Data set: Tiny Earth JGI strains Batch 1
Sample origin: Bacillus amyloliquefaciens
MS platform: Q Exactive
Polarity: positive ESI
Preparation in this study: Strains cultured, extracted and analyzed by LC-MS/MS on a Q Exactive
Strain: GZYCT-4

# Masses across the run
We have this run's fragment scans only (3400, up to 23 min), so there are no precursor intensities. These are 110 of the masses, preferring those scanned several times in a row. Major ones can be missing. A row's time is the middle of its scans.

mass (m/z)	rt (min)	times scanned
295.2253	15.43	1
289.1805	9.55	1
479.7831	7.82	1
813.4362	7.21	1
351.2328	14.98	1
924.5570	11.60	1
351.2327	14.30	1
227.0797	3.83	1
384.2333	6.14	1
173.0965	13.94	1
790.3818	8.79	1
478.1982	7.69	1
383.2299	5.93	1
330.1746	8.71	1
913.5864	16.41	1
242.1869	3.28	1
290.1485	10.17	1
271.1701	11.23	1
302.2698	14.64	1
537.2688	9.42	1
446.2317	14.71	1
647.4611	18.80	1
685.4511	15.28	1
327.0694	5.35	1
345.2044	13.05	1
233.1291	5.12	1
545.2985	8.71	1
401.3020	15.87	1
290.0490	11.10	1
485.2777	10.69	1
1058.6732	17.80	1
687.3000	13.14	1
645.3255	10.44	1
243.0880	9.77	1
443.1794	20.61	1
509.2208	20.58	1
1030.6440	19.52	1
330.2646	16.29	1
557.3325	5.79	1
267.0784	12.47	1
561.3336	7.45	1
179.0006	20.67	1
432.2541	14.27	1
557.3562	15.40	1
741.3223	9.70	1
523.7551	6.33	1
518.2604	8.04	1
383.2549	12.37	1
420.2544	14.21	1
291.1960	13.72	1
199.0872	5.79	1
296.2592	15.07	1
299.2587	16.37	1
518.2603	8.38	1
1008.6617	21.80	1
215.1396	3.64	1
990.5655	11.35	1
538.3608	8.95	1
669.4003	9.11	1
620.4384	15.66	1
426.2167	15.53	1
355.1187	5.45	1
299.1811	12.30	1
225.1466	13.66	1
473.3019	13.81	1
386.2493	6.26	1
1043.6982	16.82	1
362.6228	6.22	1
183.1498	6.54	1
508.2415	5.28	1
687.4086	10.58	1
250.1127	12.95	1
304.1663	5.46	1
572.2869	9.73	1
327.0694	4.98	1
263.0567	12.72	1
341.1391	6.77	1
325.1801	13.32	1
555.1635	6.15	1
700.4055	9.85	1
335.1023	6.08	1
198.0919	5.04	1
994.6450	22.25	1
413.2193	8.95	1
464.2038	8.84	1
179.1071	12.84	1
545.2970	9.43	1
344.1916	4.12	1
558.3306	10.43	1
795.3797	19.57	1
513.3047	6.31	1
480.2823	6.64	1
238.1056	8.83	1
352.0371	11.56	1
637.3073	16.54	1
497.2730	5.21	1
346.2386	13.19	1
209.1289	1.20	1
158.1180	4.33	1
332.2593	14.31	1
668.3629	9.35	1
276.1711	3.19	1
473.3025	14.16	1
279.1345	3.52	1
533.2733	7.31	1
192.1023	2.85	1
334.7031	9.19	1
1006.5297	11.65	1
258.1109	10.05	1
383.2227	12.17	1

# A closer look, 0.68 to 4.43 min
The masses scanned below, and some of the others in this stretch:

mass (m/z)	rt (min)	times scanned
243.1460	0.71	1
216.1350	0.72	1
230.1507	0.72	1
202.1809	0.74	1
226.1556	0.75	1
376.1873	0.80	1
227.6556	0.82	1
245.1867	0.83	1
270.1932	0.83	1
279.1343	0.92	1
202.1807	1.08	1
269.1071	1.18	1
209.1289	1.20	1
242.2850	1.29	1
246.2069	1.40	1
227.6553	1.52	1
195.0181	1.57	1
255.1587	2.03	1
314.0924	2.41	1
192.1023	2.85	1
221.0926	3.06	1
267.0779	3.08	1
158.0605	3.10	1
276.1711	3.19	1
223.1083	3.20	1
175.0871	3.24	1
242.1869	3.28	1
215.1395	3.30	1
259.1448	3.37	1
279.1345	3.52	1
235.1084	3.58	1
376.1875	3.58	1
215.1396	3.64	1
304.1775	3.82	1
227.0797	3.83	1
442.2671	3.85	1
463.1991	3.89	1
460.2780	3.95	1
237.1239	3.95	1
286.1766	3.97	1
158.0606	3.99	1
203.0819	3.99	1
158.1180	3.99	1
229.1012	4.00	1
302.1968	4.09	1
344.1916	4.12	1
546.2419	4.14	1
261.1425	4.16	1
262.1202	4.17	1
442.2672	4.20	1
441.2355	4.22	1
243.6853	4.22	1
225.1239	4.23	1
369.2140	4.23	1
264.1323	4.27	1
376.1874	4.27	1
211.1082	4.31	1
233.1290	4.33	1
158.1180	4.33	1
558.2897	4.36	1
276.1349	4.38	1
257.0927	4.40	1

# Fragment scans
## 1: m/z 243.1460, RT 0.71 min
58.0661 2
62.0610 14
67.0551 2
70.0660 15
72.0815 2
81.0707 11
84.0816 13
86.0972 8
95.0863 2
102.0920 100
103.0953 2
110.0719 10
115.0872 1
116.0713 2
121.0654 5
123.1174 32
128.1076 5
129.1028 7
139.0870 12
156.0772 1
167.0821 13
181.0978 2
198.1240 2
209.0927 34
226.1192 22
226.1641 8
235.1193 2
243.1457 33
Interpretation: Composition C10H19N4O3+; not identified further.
Annotated peaks:
- 243.1457 precursor
- 226.1192 C10H16N3O3+
- 167.0821 C8H11N2O2+
- 139.0870 C7H11N2O+
- 129.1028 C6H13N2O+
- 128.1076 C7H14NO+
- 121.0654 C8H9O+
- 110.0719 C5H8N3+
- 102.0920 C5H12NO+
- 86.0972 C5H12N+
- 84.0816 C5H10N+
- 81.0707 C6H9+
- 70.0660 C4H8N+
- 62.0610 C2H8NO+

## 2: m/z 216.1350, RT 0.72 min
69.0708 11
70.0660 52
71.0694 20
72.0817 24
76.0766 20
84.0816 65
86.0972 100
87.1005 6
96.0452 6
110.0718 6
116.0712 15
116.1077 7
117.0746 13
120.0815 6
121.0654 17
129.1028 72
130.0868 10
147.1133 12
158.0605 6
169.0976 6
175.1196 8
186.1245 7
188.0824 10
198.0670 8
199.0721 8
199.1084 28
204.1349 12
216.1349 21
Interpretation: Composition C9H18N3O3+; not identified further. Likely class: Carboxylic acids and derivatives.
Annotated peaks:
- 216.1349 precursor
- 199.1084 C9H15N2O3+
- 186.1245 C8H16N3O2+
- 169.0976 C8H13N2O2+
- 147.1133 C6H15N2O2+
- 130.0868 C6H12NO2+
- 129.1028 C6H13N2O+
- 121.0654 C8H9O+
- 120.0815 C8H10N+
- 116.1077 C6H14NO+
- 116.0712 C5H10NO2+
- 110.0718 C5H8N3+
- 96.0452 C5H6NO+
- 86.0972 C5H12N+
- 84.0816 C5H10N+
- 76.0766 C3H10NO+
- 72.0817 C4H10N+
- 70.0660 C4H8N+
- 69.0708 C5H9+

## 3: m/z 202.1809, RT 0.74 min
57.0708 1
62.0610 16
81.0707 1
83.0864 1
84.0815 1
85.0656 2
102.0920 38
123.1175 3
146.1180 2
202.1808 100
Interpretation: Level 2: 4-Hydroxy-1-(2-hydroxyethyl)-2,2,6,6-tetramethylpiperidine | C11H23NO2 | [M+H]+ | CC1(C)CC(O)CC(C)(C)N1CCO Stereochemistry is not determined.
Annotated peaks:
- 202.1808 precursor
- 146.1180 C7H16NO2+
- 123.1175 C9H15+
- 102.0920 C5H12NO+
- 85.0656 C5H9O+
- 84.0815 C5H10N+ tetrahydropyridinium (piperidine type)
- 83.0864 C6H11+
- 81.0707 C6H9+
- 62.0610 C2H8NO+

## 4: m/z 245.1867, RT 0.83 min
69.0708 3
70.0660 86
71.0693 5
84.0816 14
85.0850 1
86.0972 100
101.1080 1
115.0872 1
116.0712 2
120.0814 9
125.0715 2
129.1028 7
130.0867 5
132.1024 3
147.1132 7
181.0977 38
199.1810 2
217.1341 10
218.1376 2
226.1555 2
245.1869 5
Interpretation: Ion C12H25N2O3+, likely [M+H]+ of C12H24N2O3; structure open. Likely class: Carboxylic acids and derivatives.
Annotated peaks:
- 245.1869 precursor
- 147.1132 C6H15N2O2+
- 130.0867 C6H12NO2+
- 129.1028 C6H13N2O+
- 120.0814 C8H10N+
- 86.0972 C5H12N+
- 84.0816 C5H10N+
- 70.0660 C4H8N+

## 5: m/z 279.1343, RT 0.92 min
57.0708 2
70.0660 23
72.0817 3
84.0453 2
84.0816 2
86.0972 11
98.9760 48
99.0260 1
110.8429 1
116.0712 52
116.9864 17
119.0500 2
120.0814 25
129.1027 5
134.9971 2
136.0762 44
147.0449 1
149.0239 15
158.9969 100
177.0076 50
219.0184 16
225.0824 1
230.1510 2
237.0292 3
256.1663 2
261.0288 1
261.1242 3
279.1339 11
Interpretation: Composition C14H19N2O4+; not identified further. Much of the strong signal is not assigned to this ion.

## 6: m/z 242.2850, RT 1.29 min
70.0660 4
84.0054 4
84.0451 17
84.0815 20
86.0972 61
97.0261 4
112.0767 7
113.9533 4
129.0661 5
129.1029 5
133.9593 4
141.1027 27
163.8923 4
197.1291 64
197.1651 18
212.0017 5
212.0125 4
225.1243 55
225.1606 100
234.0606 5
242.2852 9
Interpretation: Ion formula probably C16H36N+. Much of the strong signal is not assigned to this ion.

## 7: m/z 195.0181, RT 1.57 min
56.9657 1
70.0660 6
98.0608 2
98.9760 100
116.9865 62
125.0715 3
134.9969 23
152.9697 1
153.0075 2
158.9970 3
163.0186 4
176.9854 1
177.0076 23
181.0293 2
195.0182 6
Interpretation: Reads as calcium adduct ion (CaC4H11O6+).

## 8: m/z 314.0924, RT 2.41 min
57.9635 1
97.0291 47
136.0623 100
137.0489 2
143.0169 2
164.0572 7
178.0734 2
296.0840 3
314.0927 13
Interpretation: Level 2: 5'-Deoxy-5'-(methylsulfinyl)adenosine | C11H15N5O4S | [M+H]+ | CS(=O)CC1OC(n2cnc3c(N)ncnc32)C(O)C1O. (Nucleosides, nucleotides, and analogues / 5'-deoxyribonucleosides).
Annotated peaks:
- 314.0927 precursor
- 178.0734 C7H8N5O+
- 164.0572 C6H6N5O+
- 143.0169 C6H7O2S+
- 136.0623 C5H6N5+ protonated adenine
- 97.0291 C5H5O2+

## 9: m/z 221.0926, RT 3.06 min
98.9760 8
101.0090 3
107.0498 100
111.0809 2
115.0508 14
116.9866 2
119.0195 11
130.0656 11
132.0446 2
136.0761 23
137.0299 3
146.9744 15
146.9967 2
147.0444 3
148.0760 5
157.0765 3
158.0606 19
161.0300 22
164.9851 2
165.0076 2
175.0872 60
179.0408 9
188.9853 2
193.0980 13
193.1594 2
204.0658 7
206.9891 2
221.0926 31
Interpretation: Ion C11H13N2O3+, likely [M+H]+ of C11H12N2O3; structure open.
Annotated peaks:
- 221.0926 precursor
- 204.0658 C11H10NO3+
- 193.0980 C10H13N2O2+
- 175.0872 C10H11N2O+
- 158.0606 C10H8NO+
- 148.0760 C9H10NO+
- 136.0761 C8H10NO+
- 130.0656 C9H8N+
- 115.0508 C4H7N2O2+
- 107.0498 C7H7O+

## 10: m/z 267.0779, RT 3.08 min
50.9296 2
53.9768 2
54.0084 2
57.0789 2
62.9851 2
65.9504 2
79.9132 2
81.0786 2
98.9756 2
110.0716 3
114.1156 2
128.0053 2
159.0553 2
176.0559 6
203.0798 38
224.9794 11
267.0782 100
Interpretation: Ion C10H16N2NaO3S+, likely [M+Na]+ of C10H16N2O3S; structure open. Likely class: Carboxylic acids and derivatives. Another ion of the same compound would help confirm this.
Annotated peaks:
- 267.0782 precursor
- 203.0798 C9H12N2NaO2+
- 176.0559 C7H9N2NaO2+•
- 159.0553 C9H7N2O+
- 62.9851 C2NaO+

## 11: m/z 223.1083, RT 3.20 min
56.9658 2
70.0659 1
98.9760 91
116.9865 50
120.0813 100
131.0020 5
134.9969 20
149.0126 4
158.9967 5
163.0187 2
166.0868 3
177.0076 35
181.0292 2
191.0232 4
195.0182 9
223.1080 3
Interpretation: Ion C11H15N2O3+, likely [M+H]+ of C11H14N2O3; structure open. Much of the strong signal is not assigned to this ion.

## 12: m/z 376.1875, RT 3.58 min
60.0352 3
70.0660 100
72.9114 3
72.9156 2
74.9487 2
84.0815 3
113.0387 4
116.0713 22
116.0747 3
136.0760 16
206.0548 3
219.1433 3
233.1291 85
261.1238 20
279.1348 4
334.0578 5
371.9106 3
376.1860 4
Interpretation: Tentatively Pro-Tyr-Pro, O=C(NC(Cc1ccc(O)cc1)C(=O)N1CCCC1C(=O)O)C1CCCN1 or a related isomer (C19H25N3O5, [M+H]+).
Annotated peaks:
- 376.1860 precursor
- 279.1348 C14H19N2O4+
- 261.1238 C14H17N2O3+
- 233.1291 C13H17N2O2+
- 136.0760 C8H10NO+
- 116.0713 C5H10NO2+
- 70.0660 C4H8N+
Possible structures for C19H25N3O5 [M+H]+ (probability):
- Pro-Tyr-Pro, O=C(NC(Cc1ccc(O)cc1)C(=O)N1CCCC1C(=O)O)C1CCCN1, p=0.47
- not listed, p=0.53

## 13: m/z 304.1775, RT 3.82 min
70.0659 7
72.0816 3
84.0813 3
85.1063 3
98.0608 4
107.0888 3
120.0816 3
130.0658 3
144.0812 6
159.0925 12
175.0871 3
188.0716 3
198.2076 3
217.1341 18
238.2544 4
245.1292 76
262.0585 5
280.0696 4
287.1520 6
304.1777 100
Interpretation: Ion C15H22N5O2+, likely [M+H]+ of C15H21N5O2; structure open.
Annotated peaks:
- 304.1777 precursor
- 287.1520 C15H19N4O2+
- 245.1292 C14H17N2O2+
- 217.1341 C13H17N2O+
- 175.0871 C10H11N2O+
- 159.0925 C10H11N2+
- 144.0812 C10H10N+
- 130.0658 C9H8N+
- 98.0608 C5H8NO+
- 84.0813 C5H10N+
- 70.0659 C4H8N+
Possible structures for C15H21N5O2 [M+H]+ (probability):
- N=C(N)NCCCC1NC(=O)C(Cc2ccccc2)NC1=O, p=0.35
- not listed, p=0.65

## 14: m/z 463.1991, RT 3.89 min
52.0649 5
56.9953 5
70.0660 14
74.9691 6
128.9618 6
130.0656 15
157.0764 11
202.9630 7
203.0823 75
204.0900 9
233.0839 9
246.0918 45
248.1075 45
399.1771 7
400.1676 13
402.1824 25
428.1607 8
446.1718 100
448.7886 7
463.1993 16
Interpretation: Composition C25H27N4O5+; not identified further.
Annotated peaks:
- 463.1993 precursor
- 446.1718 C25H24N3O5+
- 402.1824 C24H24N3O3+
- 400.1676 C24H22N3O3+
- 248.1075 C17H14NO+
- 246.0918 C17H12NO+
- 233.0839 C14H9N4+
- 203.0823 C11H11N2O2+
- 157.0764 C10H9N2+
- 130.0656 C9H8N+
- 70.0660 C4H8N+

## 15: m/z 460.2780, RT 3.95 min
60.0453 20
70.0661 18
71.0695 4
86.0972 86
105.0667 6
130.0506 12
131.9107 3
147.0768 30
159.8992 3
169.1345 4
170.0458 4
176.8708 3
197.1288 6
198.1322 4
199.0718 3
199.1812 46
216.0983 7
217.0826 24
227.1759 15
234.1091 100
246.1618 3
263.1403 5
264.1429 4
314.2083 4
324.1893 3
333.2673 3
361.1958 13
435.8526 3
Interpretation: Ion C20H38N5O7+, likely [M+H]+ of C20H37N5O7; structure open. Likely class: Polypeptides.
Annotated peaks:
- 234.1091 C8H16N3O5+
- 227.1759 C12H23N2O2+
- 217.0826 C8H13N2O5+
- 216.0983 C8H14N3O4+
- 199.1812 C11H23N2O+
- 197.1288 C10H17N2O2+
- 170.0458 C7H8NO4+
- 169.1345 C9H17N2O+
- 147.0768 C5H11N2O3+
- 130.0506 C5H8NO3+
- 105.0667 C3H9N2O2+
- 86.0972 C5H12N+
- 70.0661 C4H8N+
- 60.0453 C2H6NO+

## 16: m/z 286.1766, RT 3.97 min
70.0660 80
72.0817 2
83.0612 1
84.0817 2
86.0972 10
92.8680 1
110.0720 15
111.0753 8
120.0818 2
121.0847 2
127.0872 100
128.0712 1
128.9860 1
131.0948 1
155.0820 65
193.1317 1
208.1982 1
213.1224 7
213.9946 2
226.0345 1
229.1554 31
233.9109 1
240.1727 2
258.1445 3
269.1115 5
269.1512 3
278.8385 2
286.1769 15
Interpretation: Ion C13H24N3O4+, likely [M+H]+ of C13H23N3O4; structure open. Likely class: Polypeptides.
Annotated peaks:
- 286.1769 precursor
- 229.1554 C11H21N2O3+
- 155.0820 C7H11N2O2+
- 127.0872 C6H11N2O+
- 110.0720 C5H8N3+
- 86.0972 C5H12N+
- 70.0660 C4H8N+
Possible structures for C13H23N3O4 [M+H]+ (probability):
- Gly-Pro-Leu, CC(C)CC(NC(=O)C1CCCN1C(=O)CN)C(=O)O, p=0.22
- Gly-Pro-Ile, CCC(C)C(NC(=O)C1CCCN1C(=O)CN)C(=O)O, p=0.19
- not listed, p=0.59

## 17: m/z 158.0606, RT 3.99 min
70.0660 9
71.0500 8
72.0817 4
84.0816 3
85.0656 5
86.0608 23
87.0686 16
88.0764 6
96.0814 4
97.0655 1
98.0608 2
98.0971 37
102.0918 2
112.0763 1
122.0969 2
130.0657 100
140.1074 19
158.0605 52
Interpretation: Composition C10H8NO+; not identified further. May be an in-source fragment.
Annotated peaks:
- 158.0605 precursor
- 130.0657 C9H8N+

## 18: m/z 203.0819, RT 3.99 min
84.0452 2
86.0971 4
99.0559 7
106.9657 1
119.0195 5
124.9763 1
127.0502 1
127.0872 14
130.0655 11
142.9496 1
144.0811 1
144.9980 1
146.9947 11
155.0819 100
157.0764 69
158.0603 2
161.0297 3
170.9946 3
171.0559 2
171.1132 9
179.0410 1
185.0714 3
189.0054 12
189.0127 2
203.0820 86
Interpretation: Composition C11H11N2O2+; not identified further.

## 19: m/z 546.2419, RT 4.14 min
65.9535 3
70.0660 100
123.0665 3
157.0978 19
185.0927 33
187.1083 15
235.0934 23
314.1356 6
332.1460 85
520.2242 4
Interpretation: Ion C22H36N5O11+, likely [M+H]+ of C22H35N5O11; structure open. Likely class: Polypeptides.
Annotated peaks:
- 332.1460 C13H22N3O7+
- 314.1356 C13H20N3O6+
- 235.0934 C8H15N2O6+
- 187.1083 C8H15N2O3+
- 185.0927 C8H13N2O3+
- 157.0978 C7H13N2O2+
- 70.0660 C4H8N+
Possible structures for C22H35N5O11 [M+H]+ (probability):
- CC(C)C(NC(=O)C(N)CC(=O)O)C(=O)N1CCCC1C(=O)NC(CO)C(=O)NC(CCC(=O)O)C(=O)O (in silico), p=0.08
- CC(C)C(N)C(=O)NC(CC(=O)O)C(=O)N1CCCC1C(=O)NC(CO)C(=O)NC(CCC(=O)O)C(=O)O (in silico), p=0.04
- not listed, p=0.88

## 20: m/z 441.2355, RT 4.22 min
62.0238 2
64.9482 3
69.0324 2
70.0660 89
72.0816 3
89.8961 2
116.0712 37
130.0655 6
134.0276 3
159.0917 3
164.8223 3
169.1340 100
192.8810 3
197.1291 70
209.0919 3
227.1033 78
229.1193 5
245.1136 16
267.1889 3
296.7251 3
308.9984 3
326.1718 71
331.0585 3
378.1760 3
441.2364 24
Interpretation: Ion C20H33N4O7+, likely [M+H]+ of C20H32N4O7; structure open. Likely class: Polypeptides.
Annotated peaks:
- 441.2364 precursor
- 326.1718 C15H24N3O5+
- 245.1136 C10H17N2O5+
- 229.1193 C10H17N2O4+
- 227.1033 C10H15N2O4+
- 197.1291 C10H17N2O2+
- 169.1340 C9H17N2O+
- 130.0655 C9H8N+
- 116.0712 C5H10NO2+
- 70.0660 C4H8N+
Possible structures for C20H32N4O7 [M+H]+ (probability):
- CC(C)C(NC(=O)C1CCCN1)C(=O)NC(CCC(=O)O)C(=O)N1CCCC1C(=O)O (in silico), p=0.22
- not listed, p=0.78

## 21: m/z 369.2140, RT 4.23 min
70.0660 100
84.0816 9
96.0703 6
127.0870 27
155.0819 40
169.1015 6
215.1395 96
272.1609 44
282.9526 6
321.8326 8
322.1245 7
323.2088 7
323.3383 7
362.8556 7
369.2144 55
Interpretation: Ion C17H29N4O5+, likely [M+H]+ of C17H28N4O5; structure open. Likely class: Polypeptides.
Annotated peaks:
- 369.2144 precursor
- 323.2088 C16H27N4O3+
- 272.1609 C12H22N3O4+
- 215.1395 C10H19N2O3+
- 169.1015 C13H13+
- 155.0819 C7H11N2O2+
- 127.0870 C6H11N2O+
- 84.0816 C5H10N+
- 70.0660 C4H8N+
Possible structures for C17H28N4O5 [M+H]+ (probability):
- CC(C)C(NC(=O)C1CCCN1C(=O)C1CCCN1C(=O)CN)C(=O)O (in silico), p=0.22
- not listed, p=0.78

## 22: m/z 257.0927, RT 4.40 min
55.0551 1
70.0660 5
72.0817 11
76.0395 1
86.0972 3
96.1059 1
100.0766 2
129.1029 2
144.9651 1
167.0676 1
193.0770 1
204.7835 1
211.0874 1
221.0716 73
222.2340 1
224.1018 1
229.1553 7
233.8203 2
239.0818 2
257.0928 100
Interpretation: Ion C14H13N2O3+, likely [M+H]+ of C14H12N2O3; structure open.
Annotated peaks:
- 257.0928 precursor
- 221.0716 C14H9N2O+
- 70.0660 C4H8N+

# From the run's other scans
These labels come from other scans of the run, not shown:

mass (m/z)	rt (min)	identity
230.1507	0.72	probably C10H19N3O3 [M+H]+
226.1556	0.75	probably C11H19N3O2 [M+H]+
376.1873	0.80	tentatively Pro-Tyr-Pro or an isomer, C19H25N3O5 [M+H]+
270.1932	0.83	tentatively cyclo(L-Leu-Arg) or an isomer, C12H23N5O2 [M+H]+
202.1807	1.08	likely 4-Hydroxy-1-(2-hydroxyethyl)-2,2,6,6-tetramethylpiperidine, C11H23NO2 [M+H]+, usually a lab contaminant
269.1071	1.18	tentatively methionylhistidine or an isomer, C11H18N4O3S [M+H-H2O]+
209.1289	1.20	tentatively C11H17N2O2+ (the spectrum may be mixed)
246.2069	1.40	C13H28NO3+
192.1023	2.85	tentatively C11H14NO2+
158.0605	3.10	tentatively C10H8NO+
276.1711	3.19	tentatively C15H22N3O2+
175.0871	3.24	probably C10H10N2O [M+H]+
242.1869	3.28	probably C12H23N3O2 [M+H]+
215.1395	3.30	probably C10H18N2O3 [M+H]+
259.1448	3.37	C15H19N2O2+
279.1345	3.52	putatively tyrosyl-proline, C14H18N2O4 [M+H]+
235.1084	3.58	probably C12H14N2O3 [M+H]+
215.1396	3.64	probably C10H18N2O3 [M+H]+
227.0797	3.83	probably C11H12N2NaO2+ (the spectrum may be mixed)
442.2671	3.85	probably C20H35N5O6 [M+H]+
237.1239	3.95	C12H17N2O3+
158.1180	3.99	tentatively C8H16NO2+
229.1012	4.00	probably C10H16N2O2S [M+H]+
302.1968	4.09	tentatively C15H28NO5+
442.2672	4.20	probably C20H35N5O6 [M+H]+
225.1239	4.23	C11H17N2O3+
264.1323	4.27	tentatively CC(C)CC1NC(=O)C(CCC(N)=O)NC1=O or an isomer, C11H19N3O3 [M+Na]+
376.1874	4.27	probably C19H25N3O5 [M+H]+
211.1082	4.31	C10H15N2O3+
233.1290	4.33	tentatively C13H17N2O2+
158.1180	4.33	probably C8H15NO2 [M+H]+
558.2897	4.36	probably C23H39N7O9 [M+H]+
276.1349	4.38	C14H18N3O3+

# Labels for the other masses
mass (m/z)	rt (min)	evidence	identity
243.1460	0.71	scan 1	C10H19N4O3+
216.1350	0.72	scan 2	C9H18N3O3+
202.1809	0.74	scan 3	putatively 4-Hydroxy-1-(2-hydroxyethyl)-2,2,6,6-tetramethylpiperidine, C11H23NO2 [M+H]+, usually a lab contaminant
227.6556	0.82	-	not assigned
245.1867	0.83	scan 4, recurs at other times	probably C12H24N2O3 [M+H]+ (perhaps background, or a peak's tail)
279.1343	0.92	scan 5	probably C14H19N2O4+ (the spectrum may be mixed)
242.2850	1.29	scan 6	tentatively C16H36N+ (the spectrum may be mixed)
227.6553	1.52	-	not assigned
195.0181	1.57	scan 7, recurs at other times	probably a calcium adduct ion (perhaps background, or a peak's tail)
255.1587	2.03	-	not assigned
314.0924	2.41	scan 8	putatively 5'-Deoxy-5'-(methylsulfinyl)adenosine, C11H15N5O4S [M+H]+
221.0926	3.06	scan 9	probably C11H12N2O3 [M+H]+
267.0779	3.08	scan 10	probably C10H16N2O3S [M+Na]+
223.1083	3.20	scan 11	probably C11H14N2O3 [M+H]+ (the spectrum may be mixed)
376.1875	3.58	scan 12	tentatively Pro-Tyr-Pro or an isomer, C19H25N3O5 [M+H]+
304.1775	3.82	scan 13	probably C15H21N5O2 [M+H]+
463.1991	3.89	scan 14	C25H27N4O5+
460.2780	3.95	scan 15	probably C20H37N5O7 [M+H]+
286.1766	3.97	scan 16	probably C13H23N3O4 [M+H]+
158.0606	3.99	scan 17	probably C10H8NO+
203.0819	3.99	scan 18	probably C11H11N2O2+
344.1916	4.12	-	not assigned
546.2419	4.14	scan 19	probably C22H35N5O11 [M+H]+
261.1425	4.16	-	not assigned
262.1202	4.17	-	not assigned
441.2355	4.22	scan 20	probably C20H32N4O7 [M+H]+
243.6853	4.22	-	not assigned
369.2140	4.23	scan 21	probably C17H28N4O5 [M+H]+
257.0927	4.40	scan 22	probably C14H12N2O3 [M+H]+